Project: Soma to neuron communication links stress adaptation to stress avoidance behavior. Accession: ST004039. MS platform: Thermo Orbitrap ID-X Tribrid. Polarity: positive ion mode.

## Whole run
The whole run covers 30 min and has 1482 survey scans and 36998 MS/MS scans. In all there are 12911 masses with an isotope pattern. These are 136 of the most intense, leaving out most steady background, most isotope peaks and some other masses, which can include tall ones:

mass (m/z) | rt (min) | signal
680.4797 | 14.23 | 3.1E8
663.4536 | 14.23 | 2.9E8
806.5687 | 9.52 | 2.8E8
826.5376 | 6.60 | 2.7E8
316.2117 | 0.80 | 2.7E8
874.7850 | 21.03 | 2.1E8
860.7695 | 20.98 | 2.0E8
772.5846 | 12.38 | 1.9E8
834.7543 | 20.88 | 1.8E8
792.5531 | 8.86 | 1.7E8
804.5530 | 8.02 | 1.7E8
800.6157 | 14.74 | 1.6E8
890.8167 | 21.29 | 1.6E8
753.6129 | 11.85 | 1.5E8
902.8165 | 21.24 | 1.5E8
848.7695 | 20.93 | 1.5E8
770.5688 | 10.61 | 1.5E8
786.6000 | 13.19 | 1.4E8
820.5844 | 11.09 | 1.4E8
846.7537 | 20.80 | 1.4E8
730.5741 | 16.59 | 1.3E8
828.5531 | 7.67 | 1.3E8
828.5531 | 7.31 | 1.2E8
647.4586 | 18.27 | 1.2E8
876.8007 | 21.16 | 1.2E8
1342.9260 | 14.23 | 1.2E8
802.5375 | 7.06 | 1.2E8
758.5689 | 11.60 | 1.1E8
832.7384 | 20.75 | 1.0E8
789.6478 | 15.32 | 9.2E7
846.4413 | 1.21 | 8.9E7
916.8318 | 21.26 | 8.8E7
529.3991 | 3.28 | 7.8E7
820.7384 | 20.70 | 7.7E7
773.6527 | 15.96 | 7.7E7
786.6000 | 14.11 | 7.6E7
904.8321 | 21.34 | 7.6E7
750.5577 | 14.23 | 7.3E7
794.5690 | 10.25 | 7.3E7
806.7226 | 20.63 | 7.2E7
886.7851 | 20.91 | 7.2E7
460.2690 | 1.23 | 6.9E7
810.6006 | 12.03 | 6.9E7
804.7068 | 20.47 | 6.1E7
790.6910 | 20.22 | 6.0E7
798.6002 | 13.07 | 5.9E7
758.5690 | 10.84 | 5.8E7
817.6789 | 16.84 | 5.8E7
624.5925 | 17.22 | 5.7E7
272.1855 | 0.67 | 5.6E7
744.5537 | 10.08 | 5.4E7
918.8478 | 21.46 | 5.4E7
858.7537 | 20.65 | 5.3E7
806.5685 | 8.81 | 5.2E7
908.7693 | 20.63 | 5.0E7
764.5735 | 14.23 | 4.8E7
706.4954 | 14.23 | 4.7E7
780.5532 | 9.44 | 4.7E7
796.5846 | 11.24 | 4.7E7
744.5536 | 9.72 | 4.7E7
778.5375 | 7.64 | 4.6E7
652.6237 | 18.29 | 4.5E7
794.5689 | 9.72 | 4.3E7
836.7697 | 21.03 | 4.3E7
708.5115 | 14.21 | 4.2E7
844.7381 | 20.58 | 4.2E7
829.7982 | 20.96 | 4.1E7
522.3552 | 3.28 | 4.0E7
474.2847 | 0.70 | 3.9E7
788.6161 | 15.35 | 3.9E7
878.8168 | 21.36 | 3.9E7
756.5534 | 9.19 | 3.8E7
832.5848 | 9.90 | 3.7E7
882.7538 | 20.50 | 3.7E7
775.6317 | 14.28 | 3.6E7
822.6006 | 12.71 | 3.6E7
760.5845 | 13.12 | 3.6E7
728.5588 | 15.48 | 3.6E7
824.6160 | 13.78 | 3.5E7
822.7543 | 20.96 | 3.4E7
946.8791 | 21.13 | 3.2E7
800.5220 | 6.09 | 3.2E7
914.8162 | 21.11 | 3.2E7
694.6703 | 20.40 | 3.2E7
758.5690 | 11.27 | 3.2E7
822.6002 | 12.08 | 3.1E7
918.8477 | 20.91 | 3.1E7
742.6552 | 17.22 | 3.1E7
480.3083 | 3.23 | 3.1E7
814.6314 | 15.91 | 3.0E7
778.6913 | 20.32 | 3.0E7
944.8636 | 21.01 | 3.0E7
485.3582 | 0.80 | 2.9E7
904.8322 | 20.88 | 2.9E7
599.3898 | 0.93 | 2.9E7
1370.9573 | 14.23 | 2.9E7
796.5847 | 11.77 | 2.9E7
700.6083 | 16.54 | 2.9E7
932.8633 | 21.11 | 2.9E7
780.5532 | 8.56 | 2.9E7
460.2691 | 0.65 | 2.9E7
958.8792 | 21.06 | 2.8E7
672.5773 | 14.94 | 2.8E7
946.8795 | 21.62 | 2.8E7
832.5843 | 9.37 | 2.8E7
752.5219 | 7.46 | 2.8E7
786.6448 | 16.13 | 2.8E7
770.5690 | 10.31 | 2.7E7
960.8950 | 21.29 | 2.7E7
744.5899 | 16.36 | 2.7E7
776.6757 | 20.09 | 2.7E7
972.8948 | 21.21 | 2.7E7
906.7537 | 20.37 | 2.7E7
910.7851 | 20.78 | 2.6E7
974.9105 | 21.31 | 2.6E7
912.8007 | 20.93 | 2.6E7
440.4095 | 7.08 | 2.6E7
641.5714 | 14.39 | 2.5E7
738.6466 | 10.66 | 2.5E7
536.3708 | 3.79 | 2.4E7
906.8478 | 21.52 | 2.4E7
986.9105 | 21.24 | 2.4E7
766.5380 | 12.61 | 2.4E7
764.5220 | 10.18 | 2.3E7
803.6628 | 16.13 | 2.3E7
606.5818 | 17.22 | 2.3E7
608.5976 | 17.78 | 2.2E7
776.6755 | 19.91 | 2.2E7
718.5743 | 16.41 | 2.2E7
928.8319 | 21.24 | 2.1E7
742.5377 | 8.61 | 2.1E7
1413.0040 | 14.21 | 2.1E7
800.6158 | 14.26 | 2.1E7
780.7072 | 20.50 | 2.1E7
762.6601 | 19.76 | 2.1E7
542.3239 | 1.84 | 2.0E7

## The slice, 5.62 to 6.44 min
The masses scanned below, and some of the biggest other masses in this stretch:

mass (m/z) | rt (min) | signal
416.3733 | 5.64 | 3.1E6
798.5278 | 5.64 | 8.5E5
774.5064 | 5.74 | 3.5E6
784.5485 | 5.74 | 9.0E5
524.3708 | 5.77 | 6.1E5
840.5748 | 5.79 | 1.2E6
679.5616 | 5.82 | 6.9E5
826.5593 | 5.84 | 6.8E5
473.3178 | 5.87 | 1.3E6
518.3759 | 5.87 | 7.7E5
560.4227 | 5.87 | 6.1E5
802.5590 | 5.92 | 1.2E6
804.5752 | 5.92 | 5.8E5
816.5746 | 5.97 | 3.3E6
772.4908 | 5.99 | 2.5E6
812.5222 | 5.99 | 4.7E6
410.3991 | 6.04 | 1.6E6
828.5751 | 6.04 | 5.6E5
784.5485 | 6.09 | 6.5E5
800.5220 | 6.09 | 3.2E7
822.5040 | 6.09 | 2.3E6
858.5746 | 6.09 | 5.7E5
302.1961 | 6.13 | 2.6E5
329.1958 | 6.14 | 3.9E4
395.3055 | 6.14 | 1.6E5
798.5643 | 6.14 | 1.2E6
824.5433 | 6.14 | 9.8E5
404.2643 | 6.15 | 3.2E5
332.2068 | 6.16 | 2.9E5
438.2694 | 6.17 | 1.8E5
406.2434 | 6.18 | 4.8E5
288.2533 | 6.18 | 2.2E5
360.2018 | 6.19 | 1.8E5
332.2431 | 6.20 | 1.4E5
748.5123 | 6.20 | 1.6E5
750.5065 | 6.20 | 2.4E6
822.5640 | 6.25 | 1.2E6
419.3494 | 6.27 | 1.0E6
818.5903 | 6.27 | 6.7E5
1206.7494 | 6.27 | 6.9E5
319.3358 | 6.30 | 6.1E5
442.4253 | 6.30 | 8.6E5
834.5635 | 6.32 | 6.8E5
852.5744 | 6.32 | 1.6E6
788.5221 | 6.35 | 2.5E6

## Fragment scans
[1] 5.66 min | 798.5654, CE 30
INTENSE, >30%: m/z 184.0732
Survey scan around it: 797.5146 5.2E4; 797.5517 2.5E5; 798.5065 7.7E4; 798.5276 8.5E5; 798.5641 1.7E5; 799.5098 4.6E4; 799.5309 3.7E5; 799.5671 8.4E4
[M+H]+ of PC 36:4;O, C44H80NO9P.
Peak formulas, by exact mass:
- 184.0732 = C5H15NO4P+

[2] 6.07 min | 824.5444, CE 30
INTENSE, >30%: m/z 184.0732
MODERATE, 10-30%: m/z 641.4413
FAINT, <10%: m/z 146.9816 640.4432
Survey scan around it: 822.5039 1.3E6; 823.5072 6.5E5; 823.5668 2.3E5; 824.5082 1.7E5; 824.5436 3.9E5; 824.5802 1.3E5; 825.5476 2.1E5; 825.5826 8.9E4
The ion is C45H79NO10P+.
Peak formulas, by exact mass:
- 184.0732 = C5H15NO4P+
- 641.4413 = C39H61O7+

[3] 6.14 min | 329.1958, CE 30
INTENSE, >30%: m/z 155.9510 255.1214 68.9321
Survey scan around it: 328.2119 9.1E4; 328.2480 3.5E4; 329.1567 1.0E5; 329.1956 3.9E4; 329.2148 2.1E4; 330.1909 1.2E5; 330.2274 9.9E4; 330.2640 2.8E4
Tentative composition C17H29O6+. Another ion of the same compound would help confirm this. The spectrum may be mixed.

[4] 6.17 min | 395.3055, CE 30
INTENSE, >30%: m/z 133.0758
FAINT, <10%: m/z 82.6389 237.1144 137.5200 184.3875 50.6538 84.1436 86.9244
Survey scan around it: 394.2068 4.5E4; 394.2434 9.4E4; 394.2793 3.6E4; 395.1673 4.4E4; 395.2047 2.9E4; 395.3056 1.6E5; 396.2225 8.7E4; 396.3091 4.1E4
Tentative composition C26H39N2O+.
Peak formulas, by exact mass:
- 133.0758 = C8H9N2+

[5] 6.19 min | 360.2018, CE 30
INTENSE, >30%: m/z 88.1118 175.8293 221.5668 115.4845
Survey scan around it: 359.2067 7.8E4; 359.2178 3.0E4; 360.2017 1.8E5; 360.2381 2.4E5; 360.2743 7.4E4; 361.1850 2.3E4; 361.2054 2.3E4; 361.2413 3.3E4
Tentative composition C17H30NO7+. Another ion of the same compound would help confirm this. Much of the strong signal is not assigned to this ion. The spectrum may be mixed.

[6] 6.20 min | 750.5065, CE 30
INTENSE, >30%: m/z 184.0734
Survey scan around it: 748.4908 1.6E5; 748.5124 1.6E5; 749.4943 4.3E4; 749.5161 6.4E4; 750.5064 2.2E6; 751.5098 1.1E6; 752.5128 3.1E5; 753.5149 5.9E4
C42H73NO8P+; most likely C42H72NO8P as [M+H]+. No structure assigned. Likely class: Glycerophospholipids.
Peak formulas, by exact mass:
- 184.0734 = C5H15NO4P+

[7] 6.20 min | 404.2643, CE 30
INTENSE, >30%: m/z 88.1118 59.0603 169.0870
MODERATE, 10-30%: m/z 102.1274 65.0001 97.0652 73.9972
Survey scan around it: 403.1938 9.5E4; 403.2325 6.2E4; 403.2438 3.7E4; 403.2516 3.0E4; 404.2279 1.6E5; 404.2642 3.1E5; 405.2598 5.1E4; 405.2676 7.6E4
Tentative composition C20H38NO7+. This scan alone may not settle the call.
Peak formulas, by exact mass:
- 88.1118 = C5H14N+
- 97.0652 = C6H9O+
- 102.1274 = C6H16N+

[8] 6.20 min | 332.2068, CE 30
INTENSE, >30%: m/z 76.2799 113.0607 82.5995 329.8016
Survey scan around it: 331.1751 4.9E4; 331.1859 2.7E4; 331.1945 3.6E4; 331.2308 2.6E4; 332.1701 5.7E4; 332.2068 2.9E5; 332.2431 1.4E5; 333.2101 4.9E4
Tentative composition C16H30NO6+. This scan alone may not settle the call. Much of the strong signal is not assigned to this ion.

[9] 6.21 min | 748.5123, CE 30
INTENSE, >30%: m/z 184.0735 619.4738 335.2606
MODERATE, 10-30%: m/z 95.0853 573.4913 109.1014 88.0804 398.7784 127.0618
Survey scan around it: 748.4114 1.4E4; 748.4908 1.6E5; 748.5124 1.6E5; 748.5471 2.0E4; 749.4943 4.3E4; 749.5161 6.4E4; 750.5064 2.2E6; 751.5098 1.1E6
A weak lead: PS 33:1, C39H74NO10P, [M+H]+. The spectrum may be mixed.
Peak formulas, by exact mass:
- 95.0853 = C7H11+
- 109.1014 = C8H13+
- 184.0735 = C5H15NO4P+
- 335.2606 = C24H33N+•

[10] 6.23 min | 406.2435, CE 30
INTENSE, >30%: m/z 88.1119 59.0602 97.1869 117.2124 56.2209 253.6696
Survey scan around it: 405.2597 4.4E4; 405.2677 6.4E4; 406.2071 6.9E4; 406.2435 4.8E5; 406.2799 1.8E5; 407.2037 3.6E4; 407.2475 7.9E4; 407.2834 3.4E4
Tentative composition C19H36NO8+. This scan alone may not settle the call. Much of the strong signal is not assigned to this ion.

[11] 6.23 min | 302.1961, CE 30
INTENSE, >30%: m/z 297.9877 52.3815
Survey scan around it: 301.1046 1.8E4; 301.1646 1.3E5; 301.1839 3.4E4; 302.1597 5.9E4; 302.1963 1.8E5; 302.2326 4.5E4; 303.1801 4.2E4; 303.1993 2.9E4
Tentative composition C15H28NO5+. This scan alone may not settle the call. Much of the strong signal is not assigned to this ion.

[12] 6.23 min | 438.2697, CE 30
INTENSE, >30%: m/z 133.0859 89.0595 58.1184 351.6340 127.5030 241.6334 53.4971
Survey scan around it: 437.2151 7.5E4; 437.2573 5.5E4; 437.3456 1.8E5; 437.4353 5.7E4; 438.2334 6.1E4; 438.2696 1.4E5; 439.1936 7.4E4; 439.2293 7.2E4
Tentative composition C20H40NO9+. Another ion of the same compound would help confirm this. Much of the strong signal is not assigned to this ion. The spectrum may be mixed.

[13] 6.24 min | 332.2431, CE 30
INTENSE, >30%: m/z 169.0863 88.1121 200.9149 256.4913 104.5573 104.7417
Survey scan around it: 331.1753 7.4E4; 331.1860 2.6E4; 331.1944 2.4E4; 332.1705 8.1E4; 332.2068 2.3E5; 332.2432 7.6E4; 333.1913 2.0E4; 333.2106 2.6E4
Tentative composition C17H34NO5+. Much of the strong signal is not assigned to this ion. The spectrum may be mixed.

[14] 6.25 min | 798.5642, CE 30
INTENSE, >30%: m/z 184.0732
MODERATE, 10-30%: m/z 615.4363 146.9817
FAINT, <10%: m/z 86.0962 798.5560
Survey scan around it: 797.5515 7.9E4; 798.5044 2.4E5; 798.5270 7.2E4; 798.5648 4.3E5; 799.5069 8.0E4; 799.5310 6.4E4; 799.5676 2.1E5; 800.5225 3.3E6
[M+H]+ of PC 36:4;O, C44H80NO9P.
Peak formulas, by exact mass:
- 86.0962 = C5H12N+
- 184.0732 = C5H15NO4P+
- 615.4363 = C34H64O7P+ loss of C10H17NO2
- 798.5560 = precursor

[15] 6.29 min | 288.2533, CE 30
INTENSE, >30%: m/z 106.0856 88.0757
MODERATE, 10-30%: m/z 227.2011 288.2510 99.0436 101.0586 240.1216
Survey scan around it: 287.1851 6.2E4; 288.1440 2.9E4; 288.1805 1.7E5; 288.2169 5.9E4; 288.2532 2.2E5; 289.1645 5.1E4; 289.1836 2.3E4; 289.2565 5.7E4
Lauryl diethanolamide, CCCCCCCCCCCC(=O)N(CCO)CCO or a close isomer (C16H33NO3, [M+H]+). Likely class: Fatty Acyls.
Possible structures for C16H33NO3 [M+H]+ (probability):
- Lauryl diethanolamide, CCCCCCCCCCCC(=O)N(CCO)CCO: 16%
- other: 84%
Peak formulas, by exact mass:
- 88.0757 = C4H10NO+
- 99.0436 = C5H7O2+
- 101.0586 = C5H9O2+ loss of C11H25NO
- 106.0856 = C4H12NO2+ loss of C12H22O
- 288.2510 = precursor

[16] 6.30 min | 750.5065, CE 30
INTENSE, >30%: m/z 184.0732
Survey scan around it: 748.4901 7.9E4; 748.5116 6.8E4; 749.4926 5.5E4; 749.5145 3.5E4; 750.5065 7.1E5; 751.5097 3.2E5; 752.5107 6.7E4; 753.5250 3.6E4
C42H73NO8P+; most likely C42H72NO8P as [M+H]+. No structure assigned. Likely class: Glycerophospholipids.
Peak formulas, by exact mass:
- 184.0732 = C5H15NO4P+

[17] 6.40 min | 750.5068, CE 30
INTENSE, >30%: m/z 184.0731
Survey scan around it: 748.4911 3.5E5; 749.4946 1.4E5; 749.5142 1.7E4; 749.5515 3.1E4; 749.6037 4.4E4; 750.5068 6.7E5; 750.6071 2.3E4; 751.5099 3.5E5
C42H73NO8P+; most likely C42H72NO8P as [M+H]+. No structure assigned. Likely class: Glycerophospholipids.
Peak formulas, by exact mass:
- 184.0731 = C5H15NO4P+

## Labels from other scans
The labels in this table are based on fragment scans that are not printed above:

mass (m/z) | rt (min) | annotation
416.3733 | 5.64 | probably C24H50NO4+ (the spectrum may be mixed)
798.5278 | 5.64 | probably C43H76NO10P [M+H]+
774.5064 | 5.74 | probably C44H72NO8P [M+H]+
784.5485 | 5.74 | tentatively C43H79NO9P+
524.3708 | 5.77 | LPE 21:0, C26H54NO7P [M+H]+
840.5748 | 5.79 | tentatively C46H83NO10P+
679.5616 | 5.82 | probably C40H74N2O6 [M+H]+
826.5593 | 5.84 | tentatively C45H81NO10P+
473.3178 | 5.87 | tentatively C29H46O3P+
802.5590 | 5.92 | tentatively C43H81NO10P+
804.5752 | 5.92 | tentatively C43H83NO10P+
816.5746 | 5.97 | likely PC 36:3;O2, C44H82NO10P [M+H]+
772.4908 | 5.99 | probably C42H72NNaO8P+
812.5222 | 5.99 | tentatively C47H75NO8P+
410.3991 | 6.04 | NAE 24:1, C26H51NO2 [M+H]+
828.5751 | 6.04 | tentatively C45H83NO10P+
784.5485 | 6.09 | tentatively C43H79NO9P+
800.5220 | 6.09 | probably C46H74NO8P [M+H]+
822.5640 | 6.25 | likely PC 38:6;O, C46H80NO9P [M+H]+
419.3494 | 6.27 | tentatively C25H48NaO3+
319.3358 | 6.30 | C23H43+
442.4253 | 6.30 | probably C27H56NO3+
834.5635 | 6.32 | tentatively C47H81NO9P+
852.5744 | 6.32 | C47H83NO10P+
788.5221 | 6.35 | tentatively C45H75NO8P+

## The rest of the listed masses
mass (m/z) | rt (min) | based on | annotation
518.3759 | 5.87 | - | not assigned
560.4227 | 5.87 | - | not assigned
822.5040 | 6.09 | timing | probably [M+Na]+ of the molecule that gives 800.5220 (C46H74NO8P)
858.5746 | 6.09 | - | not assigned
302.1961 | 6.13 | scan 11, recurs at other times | tentatively C15H28NO5+ (the spectrum may be mixed) (perhaps background, or a peak's tail)
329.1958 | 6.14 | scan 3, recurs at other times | tentatively C17H29O6+ (the spectrum may be mixed) (perhaps background, or a peak's tail)
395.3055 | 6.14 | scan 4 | tentatively C26H39N2O+
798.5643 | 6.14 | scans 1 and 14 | PC 36:4;O, C44H80NO9P [M+H]+
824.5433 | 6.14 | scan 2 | C45H79NO10P+
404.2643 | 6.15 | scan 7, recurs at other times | tentatively C20H38NO7+ (perhaps background, or a peak's tail)
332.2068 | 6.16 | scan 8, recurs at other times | tentatively C16H30NO6+ (the spectrum may be mixed) (perhaps background, or a peak's tail)
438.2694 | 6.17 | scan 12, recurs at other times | tentatively C20H40NO9+ (the spectrum may be mixed) (perhaps background, or a peak's tail)
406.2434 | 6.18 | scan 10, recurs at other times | tentatively C19H36NO8+ (the spectrum may be mixed) (perhaps background, or a peak's tail)
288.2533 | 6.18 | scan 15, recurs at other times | Lauryl diethanolamide or an isomer, C16H33NO3 [M+H]+, usually a lab contaminant (perhaps background, or a peak's tail)
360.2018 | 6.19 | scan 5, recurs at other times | tentatively C17H30NO7+ (the spectrum may be mixed) (perhaps background, or a peak's tail)
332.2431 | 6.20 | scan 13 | tentatively C17H34NO5+ (the spectrum may be mixed)
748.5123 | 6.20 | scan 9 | tentatively PS 33:1, C39H74NO10P [M+H]+ (the spectrum may be mixed)
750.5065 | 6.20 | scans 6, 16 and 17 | probably C42H72NO8P [M+H]+
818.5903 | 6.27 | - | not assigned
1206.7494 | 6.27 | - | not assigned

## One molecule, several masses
- At 6.09 min, 2 masses probably come from one molecule, C46H74NO8P: 800.5220 [M+H]+ and 822.5040 [M+Na]+.